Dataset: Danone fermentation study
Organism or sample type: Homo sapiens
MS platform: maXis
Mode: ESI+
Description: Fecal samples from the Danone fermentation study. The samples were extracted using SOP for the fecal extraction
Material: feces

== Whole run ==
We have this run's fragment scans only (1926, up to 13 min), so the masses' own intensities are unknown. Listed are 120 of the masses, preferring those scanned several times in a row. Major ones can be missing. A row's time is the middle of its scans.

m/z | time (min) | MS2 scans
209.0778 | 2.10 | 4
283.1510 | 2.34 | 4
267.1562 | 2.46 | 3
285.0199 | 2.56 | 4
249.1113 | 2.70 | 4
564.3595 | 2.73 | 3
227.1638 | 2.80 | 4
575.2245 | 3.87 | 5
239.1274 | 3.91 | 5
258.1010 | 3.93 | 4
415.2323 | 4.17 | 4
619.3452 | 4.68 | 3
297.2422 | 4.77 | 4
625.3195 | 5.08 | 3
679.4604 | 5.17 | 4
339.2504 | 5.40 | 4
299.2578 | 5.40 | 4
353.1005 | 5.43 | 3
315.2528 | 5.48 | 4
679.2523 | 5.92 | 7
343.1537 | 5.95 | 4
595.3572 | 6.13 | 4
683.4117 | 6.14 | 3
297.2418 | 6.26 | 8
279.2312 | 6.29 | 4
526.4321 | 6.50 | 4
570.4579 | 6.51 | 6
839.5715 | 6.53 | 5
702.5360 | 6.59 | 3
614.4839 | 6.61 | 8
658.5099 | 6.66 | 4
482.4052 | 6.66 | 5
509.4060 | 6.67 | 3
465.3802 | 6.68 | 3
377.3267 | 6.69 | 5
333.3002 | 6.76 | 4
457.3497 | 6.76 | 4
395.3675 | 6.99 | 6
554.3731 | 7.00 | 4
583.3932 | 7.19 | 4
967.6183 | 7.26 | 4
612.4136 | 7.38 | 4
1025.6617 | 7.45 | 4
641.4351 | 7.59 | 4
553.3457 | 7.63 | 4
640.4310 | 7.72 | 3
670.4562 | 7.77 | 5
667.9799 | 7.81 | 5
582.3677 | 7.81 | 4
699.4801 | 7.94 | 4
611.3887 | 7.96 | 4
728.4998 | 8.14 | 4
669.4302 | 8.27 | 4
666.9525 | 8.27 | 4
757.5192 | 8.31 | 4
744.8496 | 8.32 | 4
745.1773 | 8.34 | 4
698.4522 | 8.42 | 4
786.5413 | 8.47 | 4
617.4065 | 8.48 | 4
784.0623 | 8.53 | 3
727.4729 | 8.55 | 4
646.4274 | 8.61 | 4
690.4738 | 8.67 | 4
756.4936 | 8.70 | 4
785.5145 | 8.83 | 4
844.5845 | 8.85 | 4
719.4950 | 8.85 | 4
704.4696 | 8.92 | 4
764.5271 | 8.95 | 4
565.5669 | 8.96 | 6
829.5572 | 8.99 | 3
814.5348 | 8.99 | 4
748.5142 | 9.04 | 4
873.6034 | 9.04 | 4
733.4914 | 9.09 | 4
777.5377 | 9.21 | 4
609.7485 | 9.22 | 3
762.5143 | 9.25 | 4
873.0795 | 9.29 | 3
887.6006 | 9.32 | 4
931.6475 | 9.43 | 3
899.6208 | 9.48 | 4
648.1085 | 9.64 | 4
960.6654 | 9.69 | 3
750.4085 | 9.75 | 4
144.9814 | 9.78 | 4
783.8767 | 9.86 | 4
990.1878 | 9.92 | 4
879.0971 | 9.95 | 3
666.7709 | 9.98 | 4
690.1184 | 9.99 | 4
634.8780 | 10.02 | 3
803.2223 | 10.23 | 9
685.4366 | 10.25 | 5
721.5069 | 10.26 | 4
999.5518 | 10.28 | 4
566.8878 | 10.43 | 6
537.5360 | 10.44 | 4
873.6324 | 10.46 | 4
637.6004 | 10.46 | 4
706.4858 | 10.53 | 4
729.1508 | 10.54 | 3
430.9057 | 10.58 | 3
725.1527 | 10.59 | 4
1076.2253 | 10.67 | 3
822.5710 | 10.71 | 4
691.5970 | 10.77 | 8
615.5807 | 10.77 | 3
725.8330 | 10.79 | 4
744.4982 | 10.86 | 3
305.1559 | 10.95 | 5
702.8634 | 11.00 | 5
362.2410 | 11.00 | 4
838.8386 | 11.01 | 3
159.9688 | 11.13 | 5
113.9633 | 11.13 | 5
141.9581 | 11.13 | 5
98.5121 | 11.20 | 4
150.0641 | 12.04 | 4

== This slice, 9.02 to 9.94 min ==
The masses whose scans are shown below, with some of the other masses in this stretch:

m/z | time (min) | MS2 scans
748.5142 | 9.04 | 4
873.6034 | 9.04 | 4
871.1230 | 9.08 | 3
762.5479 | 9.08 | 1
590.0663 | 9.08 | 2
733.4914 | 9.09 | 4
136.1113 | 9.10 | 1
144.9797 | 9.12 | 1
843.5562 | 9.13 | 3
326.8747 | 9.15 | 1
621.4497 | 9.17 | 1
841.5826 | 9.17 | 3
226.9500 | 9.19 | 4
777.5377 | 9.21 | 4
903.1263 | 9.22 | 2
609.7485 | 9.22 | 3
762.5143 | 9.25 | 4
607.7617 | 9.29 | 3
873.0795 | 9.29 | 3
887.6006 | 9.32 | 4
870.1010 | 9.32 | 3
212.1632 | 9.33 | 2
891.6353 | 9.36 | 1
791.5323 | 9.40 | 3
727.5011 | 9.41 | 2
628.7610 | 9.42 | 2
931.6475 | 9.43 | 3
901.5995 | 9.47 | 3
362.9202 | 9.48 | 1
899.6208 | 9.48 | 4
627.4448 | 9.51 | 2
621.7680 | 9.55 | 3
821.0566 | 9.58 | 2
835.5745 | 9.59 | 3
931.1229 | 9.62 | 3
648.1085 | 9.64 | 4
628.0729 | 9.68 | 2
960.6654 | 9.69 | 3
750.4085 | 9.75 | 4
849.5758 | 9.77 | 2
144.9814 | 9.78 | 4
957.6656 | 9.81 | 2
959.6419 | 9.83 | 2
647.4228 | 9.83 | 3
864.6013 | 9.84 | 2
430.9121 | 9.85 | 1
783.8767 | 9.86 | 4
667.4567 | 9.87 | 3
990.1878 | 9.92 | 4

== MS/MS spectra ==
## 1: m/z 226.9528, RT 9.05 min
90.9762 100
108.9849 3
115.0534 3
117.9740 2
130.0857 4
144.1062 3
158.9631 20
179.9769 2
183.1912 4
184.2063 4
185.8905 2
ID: Likely salt cluster ion.

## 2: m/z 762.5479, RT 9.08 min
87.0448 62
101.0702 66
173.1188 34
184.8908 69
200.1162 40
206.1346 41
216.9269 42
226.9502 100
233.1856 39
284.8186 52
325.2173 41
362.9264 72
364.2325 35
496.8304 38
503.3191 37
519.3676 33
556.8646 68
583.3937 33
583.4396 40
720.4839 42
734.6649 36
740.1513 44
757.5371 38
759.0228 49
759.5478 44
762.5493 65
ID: Ion formula C42H77NNaO9+; adduct and structure open. Another ion of the same compound would help confirm this. Much of the strong signal is not assigned to this ion.

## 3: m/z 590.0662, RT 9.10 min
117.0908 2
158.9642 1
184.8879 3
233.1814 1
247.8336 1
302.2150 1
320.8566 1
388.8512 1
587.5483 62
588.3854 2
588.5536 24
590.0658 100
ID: Likely inorganic or metal-containing ion. A better scan would help confirm this.

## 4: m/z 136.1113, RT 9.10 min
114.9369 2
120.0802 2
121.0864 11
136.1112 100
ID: Best ion formula, uncertain: C9H14N+.

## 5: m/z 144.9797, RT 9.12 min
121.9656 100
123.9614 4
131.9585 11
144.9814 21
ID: Likely inorganic or metal-containing ion.

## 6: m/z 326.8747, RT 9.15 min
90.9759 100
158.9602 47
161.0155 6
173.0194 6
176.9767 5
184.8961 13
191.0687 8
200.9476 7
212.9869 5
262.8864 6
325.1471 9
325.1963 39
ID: Likely salt cluster ion: C2H6O6Cl2Na4K+.

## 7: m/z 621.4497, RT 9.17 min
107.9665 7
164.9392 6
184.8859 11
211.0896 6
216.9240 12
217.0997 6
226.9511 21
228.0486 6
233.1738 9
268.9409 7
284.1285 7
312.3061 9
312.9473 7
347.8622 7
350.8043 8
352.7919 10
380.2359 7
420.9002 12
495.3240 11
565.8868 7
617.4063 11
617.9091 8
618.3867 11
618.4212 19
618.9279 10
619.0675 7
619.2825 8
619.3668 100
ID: Best ion formula, uncertain: C38H62NaO5+. Another ion of the same compound would help confirm this. Much of the strong signal is not assigned to this ion.

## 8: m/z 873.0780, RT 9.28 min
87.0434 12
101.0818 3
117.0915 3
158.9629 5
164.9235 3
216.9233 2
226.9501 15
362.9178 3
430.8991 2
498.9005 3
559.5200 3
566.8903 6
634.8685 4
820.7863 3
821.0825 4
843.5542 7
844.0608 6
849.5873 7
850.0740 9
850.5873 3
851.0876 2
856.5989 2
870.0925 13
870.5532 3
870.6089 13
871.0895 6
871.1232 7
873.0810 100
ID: Low-mass fragments fit 117.0915 C6H13O2+, 101.0818 C3H9N4+, 87.0434 C4H7O2+. Formula: undetermined. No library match.

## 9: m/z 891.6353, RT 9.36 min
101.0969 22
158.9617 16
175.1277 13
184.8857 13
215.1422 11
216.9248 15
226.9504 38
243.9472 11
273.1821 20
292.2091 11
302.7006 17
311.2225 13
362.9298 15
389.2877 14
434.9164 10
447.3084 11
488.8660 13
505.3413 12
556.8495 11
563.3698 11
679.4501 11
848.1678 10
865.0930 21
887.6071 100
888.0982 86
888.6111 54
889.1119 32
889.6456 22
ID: Low-mass fragments fit 101.0969 C6H13O+. Formula: undetermined. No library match.

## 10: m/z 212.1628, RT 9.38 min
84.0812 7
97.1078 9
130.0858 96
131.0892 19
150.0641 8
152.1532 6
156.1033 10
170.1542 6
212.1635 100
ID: Low-mass fragments fit 170.1542 C10H20NO+. Formula: undetermined. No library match.

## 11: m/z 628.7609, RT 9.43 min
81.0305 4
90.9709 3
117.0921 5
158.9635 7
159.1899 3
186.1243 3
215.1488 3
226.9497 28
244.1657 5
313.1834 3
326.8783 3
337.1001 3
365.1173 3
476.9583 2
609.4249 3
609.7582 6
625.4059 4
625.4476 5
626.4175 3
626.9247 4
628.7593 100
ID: Likely inorganic or metal-containing ion. A better scan would help confirm this.

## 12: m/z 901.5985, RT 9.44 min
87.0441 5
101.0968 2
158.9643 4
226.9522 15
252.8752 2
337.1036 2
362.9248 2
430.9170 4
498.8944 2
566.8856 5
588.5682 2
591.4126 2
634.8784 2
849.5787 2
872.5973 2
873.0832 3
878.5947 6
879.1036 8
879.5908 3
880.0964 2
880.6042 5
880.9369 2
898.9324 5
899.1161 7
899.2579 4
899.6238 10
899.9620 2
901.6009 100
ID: Low-mass fragments fit 101.0968 C6H13O+, 87.0441 C4H7O2+. Formula: undetermined. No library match.

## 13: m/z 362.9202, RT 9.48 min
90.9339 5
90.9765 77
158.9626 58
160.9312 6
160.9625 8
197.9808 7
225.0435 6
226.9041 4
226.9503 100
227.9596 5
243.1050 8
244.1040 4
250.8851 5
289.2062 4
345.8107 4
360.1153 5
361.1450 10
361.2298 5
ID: Likely inorganic or metal-containing ion.

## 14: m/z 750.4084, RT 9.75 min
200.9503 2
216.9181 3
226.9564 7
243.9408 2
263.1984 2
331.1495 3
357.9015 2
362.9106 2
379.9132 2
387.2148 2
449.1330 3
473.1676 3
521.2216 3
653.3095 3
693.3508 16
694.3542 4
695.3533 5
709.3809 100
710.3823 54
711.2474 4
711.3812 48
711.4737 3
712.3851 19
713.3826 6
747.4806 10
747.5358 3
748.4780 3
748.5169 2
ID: Formula candidates: C39H60NO13+, score 0.09. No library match.

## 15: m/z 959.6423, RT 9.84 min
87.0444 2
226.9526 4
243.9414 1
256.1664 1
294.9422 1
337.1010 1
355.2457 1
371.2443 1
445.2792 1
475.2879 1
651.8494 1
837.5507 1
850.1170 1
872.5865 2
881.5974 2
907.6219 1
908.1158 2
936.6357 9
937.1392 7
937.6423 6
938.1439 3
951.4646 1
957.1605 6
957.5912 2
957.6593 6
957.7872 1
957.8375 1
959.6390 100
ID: Mass differences fit C6H6 to 881.5974. Low-mass fragments fit 87.0444 C4H7O2+. Formula: undetermined. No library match.

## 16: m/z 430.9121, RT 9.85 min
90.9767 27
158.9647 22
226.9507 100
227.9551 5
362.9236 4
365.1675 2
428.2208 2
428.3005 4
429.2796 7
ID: Likely salt cluster ion.

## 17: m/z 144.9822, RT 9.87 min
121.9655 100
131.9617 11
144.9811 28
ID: Likely inorganic or metal-containing ion.

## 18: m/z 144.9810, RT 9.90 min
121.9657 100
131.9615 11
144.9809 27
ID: Likely inorganic or metal-containing ion.

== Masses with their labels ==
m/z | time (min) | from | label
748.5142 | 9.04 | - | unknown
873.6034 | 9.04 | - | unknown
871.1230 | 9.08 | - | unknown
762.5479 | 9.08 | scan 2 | probably C42H77NNaO9+ (the spectrum may be mixed)
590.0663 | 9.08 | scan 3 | probably an inorganic or metal-containing ion
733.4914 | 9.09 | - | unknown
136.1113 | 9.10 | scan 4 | tentatively C9H14N+
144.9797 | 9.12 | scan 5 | probably an inorganic or metal-containing ion
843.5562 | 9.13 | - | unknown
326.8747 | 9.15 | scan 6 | probably a salt cluster ion
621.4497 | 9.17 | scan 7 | tentatively C38H62NaO5+ (the spectrum may be mixed)
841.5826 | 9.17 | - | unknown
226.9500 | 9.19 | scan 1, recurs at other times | probably a salt cluster ion (perhaps background, or a peak's tail)
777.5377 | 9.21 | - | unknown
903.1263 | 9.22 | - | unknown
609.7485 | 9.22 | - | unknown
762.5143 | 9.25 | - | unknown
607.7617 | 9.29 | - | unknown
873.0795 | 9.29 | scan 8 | unknown
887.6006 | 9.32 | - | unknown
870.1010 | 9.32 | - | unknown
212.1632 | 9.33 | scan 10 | unknown
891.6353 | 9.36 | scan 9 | unknown
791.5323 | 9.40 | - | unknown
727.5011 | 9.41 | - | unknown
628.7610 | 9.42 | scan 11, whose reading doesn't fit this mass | unknown
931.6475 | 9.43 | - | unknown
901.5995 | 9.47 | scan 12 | unknown
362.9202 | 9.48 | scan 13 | probably an inorganic or metal-containing ion
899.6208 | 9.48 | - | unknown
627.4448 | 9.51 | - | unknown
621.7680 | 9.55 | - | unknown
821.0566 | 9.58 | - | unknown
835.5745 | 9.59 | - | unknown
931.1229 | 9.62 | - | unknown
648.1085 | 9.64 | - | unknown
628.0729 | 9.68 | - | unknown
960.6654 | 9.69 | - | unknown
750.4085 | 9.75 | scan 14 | unknown
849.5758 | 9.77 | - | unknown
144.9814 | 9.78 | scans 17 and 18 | probably an inorganic or metal-containing ion
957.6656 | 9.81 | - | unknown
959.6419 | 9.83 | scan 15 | unknown
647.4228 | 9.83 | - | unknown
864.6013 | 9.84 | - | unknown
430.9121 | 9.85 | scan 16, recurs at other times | probably a salt cluster ion (perhaps background, or a peak's tail)
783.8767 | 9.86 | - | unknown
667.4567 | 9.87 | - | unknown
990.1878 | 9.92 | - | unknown